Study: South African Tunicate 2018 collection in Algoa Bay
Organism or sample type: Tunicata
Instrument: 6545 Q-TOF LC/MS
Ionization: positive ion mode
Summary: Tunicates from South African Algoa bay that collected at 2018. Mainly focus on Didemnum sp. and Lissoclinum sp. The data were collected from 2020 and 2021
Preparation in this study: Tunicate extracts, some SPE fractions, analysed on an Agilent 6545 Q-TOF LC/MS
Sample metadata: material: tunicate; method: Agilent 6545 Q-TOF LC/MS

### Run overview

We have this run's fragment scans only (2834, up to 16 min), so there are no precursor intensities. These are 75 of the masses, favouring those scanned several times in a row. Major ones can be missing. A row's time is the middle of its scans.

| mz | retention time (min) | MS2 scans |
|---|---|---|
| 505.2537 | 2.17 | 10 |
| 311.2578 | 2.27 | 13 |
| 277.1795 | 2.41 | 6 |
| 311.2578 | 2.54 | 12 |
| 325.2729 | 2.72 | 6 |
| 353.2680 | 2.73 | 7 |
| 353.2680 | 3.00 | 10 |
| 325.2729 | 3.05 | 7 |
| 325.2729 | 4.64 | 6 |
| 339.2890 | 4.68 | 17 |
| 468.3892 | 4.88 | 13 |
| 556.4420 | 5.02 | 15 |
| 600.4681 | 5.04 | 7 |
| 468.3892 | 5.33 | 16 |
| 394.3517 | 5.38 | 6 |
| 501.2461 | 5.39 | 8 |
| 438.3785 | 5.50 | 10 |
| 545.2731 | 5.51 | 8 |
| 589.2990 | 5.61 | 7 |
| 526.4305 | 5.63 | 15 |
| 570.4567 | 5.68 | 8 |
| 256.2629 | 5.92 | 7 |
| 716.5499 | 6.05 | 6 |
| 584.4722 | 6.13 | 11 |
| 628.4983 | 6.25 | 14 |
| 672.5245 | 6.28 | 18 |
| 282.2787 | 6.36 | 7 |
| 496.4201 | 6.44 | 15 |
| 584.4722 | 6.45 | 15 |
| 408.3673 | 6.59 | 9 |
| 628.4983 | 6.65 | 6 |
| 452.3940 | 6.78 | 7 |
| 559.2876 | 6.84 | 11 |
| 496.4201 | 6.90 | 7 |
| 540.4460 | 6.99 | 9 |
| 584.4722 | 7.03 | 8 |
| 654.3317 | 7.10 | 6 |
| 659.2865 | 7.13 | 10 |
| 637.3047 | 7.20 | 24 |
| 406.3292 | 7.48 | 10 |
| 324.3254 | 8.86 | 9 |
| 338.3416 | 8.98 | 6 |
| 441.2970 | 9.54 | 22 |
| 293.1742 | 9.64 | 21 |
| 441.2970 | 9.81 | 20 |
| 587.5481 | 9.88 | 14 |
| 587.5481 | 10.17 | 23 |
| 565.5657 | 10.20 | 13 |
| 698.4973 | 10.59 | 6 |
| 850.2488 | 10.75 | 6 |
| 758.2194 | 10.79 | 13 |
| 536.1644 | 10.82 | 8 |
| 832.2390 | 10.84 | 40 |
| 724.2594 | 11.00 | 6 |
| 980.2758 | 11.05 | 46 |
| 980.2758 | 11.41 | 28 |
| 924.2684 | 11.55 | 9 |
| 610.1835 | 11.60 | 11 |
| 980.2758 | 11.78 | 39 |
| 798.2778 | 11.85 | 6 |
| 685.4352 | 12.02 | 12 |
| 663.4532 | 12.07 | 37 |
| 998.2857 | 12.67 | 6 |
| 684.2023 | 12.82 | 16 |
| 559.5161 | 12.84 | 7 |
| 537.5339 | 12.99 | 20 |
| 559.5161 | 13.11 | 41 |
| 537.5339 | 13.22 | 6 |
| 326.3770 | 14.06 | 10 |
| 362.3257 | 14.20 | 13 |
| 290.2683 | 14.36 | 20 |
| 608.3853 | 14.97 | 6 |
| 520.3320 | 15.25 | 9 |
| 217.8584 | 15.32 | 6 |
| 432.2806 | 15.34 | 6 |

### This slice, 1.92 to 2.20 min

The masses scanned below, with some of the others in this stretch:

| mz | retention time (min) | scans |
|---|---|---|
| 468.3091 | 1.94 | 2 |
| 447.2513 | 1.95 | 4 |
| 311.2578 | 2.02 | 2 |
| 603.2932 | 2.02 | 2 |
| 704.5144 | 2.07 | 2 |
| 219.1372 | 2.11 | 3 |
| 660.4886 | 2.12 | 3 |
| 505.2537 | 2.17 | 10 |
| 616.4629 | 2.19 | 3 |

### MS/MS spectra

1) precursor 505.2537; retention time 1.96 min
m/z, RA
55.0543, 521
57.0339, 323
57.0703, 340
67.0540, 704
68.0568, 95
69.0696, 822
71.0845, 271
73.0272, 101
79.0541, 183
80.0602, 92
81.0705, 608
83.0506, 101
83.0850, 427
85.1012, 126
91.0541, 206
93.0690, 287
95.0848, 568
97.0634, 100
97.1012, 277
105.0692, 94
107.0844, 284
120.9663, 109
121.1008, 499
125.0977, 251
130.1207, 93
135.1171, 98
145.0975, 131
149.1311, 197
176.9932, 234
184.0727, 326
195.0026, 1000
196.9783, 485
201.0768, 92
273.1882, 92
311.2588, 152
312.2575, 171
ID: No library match. Formula candidates: C22H43NaO9P+, score 0.44. By mass alone: 135.1171 C10H15+, 121.1008 C9H13+, 105.0692 C8H9+, 97.1012 C7H13+, 95.0848 C7H11+, 93.0690 C7H9+, 91.0541 C7H7+, 85.1012 C6H13+, 83.0850 C6H11+, 81.0705 C6H9+, 79.0541 C6H7+, 69.0696 C5H9+, 67.0540 C5H7+, 57.0703 C4H9+, 57.0339 C3H5O+, 55.0543 C4H7+.

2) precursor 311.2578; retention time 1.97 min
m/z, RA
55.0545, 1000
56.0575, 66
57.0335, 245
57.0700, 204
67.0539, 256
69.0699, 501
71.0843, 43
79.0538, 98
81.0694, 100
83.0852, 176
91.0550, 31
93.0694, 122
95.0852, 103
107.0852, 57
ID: The ion is C19H35O3+.
Assigned peaks: 55.0545: C4H7+ | 57.0335: C3H5O+ | 57.0700: C4H9+ | 67.0539: C5H7+ | 69.0699: C5H9+ | 79.0538: C6H7+ | 81.0694: C6H9+ | 83.0852: C6H11+ | 93.0694: C7H9+ | 95.0852: C7H11+ | 107.0852: C8H11+

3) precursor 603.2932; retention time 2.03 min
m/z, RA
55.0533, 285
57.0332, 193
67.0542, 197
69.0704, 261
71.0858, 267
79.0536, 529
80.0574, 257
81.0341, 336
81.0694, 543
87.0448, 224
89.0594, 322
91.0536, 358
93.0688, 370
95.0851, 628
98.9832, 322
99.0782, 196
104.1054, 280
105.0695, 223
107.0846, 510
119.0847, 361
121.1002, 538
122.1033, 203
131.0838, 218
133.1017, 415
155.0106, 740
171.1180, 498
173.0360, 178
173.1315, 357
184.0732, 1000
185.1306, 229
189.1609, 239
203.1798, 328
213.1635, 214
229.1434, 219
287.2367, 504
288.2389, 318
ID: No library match. Formula: undetermined. By mass alone: 133.1017 C10H13+, 121.1002 C9H13+, 119.0847 C9H11+, 107.0846 C8H11+, 105.0695 C8H9+, 95.0851 C7H11+, 91.0536 C7H7+, 89.0594 C4H9O2+, 87.0448 C4H7O2+, 81.0694 C6H9+, 81.0341 C5H5O+, 79.0536 C6H7+, 71.0858 C5H11+, 69.0704 C5H9+, 67.0542 C5H7+, 57.0332 C3H5O+, 55.0533 C4H7+.

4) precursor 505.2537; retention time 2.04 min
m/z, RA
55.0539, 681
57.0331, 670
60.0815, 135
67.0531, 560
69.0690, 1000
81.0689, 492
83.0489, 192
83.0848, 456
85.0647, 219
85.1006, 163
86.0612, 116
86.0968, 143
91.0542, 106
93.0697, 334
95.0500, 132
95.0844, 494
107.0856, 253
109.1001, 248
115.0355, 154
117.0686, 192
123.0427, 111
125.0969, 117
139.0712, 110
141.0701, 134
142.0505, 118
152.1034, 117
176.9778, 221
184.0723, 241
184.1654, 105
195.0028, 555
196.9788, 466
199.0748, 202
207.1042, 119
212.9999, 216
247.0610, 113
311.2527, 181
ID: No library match. Formula: undetermined. By mass alone: 142.0505 C6H8NO3+, 141.0701 C11H9+, 125.0969 C8H13O+, 107.0856 C8H11+, 93.0697 C7H9+, 91.0542 C7H7+, 86.0968 C5H12N+, 85.1006 C6H13+, 83.0848 C6H11+, 81.0689 C6H9+, 69.0690 C5H9+, 60.0815 C3H10N+, 57.0331 C3H5O+, 55.0539 C4H7+.

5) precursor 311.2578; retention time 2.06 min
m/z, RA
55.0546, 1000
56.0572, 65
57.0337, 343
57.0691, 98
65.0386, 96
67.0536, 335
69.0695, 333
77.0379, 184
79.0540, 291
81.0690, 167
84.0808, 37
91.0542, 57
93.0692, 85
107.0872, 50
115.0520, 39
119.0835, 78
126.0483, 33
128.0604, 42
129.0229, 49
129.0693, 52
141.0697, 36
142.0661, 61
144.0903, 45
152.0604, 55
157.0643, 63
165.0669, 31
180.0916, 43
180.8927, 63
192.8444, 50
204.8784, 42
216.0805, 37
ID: Ion C19H35O3+, likely [M+H]+ of C19H34O3; structure open.
Assigned peaks: 55.0546: C4H7+ | 57.0337: C3H5O+ | 57.0691: C4H9+ | 65.0386: C5H5+ | 67.0536: C5H7+ | 69.0695: C5H9+ | 77.0379: C6H5+ | 79.0540: C6H7+ | 81.0690: C6H9+ | 91.0542: C7H7+ | 93.0692: C7H9+ | 129.0693: C10H9+

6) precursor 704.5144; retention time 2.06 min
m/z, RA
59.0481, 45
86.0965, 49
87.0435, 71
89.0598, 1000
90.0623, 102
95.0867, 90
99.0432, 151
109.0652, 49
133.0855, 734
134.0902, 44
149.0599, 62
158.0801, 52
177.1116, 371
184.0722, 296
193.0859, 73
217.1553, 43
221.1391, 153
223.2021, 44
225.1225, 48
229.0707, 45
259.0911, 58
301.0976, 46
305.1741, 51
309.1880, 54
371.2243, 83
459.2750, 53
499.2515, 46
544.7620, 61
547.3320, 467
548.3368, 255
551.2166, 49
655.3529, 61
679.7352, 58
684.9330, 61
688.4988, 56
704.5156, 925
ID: Tentative composition C34H74NO13+.
Assigned peaks: 87.0435: C4H7O2+ | 89.0598: C4H9O2+ | 99.0432: C5H7O2+ | 109.0652: C7H9O+ | 133.0855: C6H13O3+ | 149.0599: C9H9O2+ | 158.0801: C7H12NO3+ | 177.1116: C8H17O4+ | 193.0859: C11H13O3+ | 221.1391: C10H21O5+ | 229.0707: C10H13O6+ | 305.1741: C18H25O4+ | 547.3320: C24H51O13+ | 704.5156: C34H74NO13+ precursor
Candidates for C34H70O13 [M+NH4]+, with the chance of each: CCCCCCCCCCOCCOCCOCCOCCOCCOCCOCCOCCOCCOCCOCCOCCO, p=0.10 | not listed, p=0.90

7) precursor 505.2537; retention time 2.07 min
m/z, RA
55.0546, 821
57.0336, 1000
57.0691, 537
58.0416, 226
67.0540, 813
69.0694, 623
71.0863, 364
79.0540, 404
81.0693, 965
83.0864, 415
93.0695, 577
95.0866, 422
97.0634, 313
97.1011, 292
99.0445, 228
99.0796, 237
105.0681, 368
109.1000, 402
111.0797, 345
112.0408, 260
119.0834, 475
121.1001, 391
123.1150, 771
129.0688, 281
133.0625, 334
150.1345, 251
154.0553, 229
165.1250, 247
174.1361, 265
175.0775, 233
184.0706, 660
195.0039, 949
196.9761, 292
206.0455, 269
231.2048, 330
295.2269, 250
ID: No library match. Formula: undetermined. By mass alone: 99.0445 C5H7O2+, 97.1011 C7H13+, 93.0695 C7H9+, 81.0693 C6H9+, 79.0540 C6H7+, 71.0863 C5H11+, 69.0694 C5H9+, 67.0540 C5H7+, 57.0691 C4H9+, 57.0336 C3H5O+, 55.0546 C4H7+.

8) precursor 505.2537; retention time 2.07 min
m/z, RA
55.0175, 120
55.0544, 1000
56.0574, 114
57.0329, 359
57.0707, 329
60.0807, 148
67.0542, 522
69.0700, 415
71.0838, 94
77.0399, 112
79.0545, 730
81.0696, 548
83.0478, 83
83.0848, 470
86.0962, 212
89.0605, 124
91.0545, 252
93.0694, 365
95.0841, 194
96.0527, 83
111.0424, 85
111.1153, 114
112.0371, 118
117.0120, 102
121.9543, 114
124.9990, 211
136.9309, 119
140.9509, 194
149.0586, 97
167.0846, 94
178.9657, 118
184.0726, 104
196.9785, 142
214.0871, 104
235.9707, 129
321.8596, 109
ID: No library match. Formula candidates: C26H37N2O8+, score 0.20. By mass alone: 93.0694 C7H9+, 91.0545 C7H7+, 89.0605 C4H9O2+, 86.0962 C5H12N+, 83.0848 C6H11+, 81.0696 C6H9+, 79.0545 C6H7+, 69.0700 C5H9+, 67.0542 C5H7+, 60.0807 C3H10N+, 57.0707 C4H9+, 57.0329 C3H5O+, 55.0544 C4H7+, 55.0175 C3H3O+.

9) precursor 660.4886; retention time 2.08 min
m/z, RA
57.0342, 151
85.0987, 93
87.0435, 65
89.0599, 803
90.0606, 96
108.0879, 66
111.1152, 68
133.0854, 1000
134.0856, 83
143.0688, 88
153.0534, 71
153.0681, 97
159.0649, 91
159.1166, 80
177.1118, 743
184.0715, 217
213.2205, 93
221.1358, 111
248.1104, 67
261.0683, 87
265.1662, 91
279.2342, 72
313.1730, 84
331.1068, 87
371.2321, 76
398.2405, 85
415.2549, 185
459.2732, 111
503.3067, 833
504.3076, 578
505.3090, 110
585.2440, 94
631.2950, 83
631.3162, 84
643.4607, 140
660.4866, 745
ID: Tentative composition C32H70NO12+. Likely class: Organooxygen compounds.
Assigned peaks: 57.0342: C3H5O+ | 87.0435: C4H7O2+ | 89.0599: C4H9O2+ | 133.0854: C6H13O3+ | 159.0649: C7H11O4+ | 159.1166: C12H15+ | 177.1118: C8H17O4+ | 213.2205: C14H29O+ | 415.2549: C18H39O10+ | 503.3067: C22H47O12+ | 643.4607: C32H67O12+ | 660.4866: C32H70NO12+ precursor
Candidates for C32H66O12 [M+NH4]+, with the chance of each: CCCCCCCCCCOCCOCCOCCOCCOCCOCCOCCOCCOCCOCCOCCO, p=0.15 | not listed, p=0.85

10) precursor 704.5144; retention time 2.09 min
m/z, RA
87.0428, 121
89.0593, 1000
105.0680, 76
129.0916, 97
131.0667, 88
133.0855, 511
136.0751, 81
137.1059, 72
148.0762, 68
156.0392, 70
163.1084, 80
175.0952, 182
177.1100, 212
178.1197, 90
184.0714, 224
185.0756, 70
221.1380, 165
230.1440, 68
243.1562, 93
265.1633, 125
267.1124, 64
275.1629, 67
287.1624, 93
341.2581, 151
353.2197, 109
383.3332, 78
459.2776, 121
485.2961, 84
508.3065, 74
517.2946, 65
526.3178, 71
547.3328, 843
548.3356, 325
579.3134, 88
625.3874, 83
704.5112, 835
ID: Tentative composition C34H74NO13+.
Assigned peaks: 89.0593: C4H9O2+ | 129.0916: C7H13O2+ | 133.0855: C6H13O3+ | 221.1380: C10H21O5+ | 265.1633: C12H25O6+ | 275.1629: C17H23O3+ | 287.1624: C18H23O3+ | 353.2197: C19H31NO5+• | 459.2776: C20H43O11+ | 547.3328: C24H51O13+ | 704.5112: C34H74NO13+ precursor
Candidates for C34H70O13 [M+NH4]+, with the chance of each: CCCCCCCCCCOCCOCCOCCOCCOCCOCCOCCOCCOCCOCCOCCOCCO, p=0.13 | not listed, p=0.87

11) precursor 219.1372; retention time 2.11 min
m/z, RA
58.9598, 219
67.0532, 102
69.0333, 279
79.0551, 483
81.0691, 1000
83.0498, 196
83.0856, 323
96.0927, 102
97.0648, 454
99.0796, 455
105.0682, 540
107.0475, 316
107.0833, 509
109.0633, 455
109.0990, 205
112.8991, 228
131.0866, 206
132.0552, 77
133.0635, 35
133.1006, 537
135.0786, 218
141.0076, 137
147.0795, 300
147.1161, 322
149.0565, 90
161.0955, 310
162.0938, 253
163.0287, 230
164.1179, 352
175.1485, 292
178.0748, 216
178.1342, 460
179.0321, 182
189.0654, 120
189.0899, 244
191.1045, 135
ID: Tentative composition C14H19O2+.
Assigned peaks: 67.0532: C5H7+ | 69.0333: C4H5O+ | 79.0551: C6H7+ | 81.0691: C6H9+ | 83.0498: C5H7O+ | 83.0856: C6H11+ | 97.0648: C6H9O+ | 99.0796: C6H11O+ | 133.1006: C10H13+ | 147.0795: C10H11O+ | 147.1161: C11H15+ | 161.0955: C11H13O+ | 175.1485: C13H19+ | 178.1342: C12H18O+• | 189.0899: C12H13O2+

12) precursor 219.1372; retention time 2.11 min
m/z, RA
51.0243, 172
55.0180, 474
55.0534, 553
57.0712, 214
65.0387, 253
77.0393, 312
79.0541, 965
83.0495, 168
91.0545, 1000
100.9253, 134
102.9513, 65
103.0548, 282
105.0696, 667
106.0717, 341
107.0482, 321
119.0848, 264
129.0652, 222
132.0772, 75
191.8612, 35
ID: The ion is C14H19O2+.
Assigned peaks: 55.0180: C3H3O+ | 55.0534: C4H7+ | 65.0387: C5H5+ | 77.0393: C6H5+ | 79.0541: C6H7+ | 83.0495: C5H7O+ | 91.0545: C7H7+ | 103.0548: C8H7+ | 105.0696: C8H9+ | 107.0482: C7H7O+ | 119.0848: C9H11+

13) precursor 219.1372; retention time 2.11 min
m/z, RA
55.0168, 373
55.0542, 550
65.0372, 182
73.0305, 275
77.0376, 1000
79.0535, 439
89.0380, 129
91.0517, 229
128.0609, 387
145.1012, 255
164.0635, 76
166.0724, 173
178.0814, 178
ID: Tentative composition C14H19O2+.
Assigned peaks: 55.0168: C3H3O+ | 55.0542: C4H7+ | 77.0376: C6H5+ | 79.0535: C6H7+ | 89.0380: C7H5+ | 145.1012: C11H13+

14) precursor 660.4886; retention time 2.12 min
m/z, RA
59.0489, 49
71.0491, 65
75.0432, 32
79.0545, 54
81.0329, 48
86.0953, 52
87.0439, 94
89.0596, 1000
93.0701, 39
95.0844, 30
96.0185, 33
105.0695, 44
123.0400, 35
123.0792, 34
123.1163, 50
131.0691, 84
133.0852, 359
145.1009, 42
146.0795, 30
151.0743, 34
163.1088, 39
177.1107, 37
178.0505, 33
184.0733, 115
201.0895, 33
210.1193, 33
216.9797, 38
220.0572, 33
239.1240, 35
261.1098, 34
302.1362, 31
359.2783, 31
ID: Tentative composition C32H70NO12+.
Assigned peaks: 59.0489: C3H7O+ | 71.0491: C4H7O+ | 79.0545: C6H7+ | 81.0329: C5H5O+ | 87.0439: C4H7O2+ | 89.0596: C4H9O2+ | 105.0695: C8H9+ | 123.1163: C9H15+ | 133.0852: C6H13O3+ | 145.1009: C11H13+
Candidates for C32H66O12 [M+NH4]+, with the chance of each: CCCCCCCCCCOCCOCCOCCOCCOCCOCCOCCOCCOCCOCCOCCO, p=0.14 | not listed, p=0.86

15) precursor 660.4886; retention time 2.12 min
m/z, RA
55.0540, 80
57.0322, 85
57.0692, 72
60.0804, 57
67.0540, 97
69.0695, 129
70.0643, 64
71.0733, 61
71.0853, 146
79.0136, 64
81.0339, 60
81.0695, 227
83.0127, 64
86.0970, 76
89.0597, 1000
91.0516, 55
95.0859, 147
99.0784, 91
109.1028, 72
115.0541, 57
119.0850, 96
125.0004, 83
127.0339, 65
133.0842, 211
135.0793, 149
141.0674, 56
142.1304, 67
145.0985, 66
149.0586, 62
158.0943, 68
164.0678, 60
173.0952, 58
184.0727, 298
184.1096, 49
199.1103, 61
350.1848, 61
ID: Tentative composition C32H70NO12+. This spectrum alone may not be enough to confirm it.
Assigned peaks: 55.0540: C4H7+ | 57.0692: C4H9+ | 67.0540: C5H7+ | 69.0695: C5H9+ | 71.0853: C5H11+ | 81.0339: C5H5O+ | 81.0695: C6H9+ | 83.0127: C4H3O2+ | 89.0597: C4H9O2+ | 95.0859: C7H11+ | 115.0541: C9H7+ | 119.0850: C9H11+ | 173.0952: C12H13O+
Candidates for C32H66O12 [M+NH4]+, with the chance of each: CCCCCCCCOCC(C)OCC(C)OCCOCCOCCOCCOCCOCCOCCOCCOCCO (in silico), p=0.10 | not listed, p=0.90

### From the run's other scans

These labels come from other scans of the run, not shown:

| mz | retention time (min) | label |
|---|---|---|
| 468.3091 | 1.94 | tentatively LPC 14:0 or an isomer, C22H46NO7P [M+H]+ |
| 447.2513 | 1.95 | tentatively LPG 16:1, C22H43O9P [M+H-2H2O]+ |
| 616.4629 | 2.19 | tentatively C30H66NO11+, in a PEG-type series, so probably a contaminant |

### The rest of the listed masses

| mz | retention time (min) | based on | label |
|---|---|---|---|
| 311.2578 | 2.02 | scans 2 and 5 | probably C19H34O3 [M+H]+ |
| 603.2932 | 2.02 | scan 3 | unknown |
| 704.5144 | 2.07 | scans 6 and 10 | tentatively C34H74NO13+, in a PEG-type series, so probably a contaminant |
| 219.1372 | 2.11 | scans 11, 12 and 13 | tentatively C14H19O2+ |
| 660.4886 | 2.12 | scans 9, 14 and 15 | tentatively C32H70NO12+, in a PEG-type series, so probably a contaminant |
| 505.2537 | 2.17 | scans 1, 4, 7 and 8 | unknown |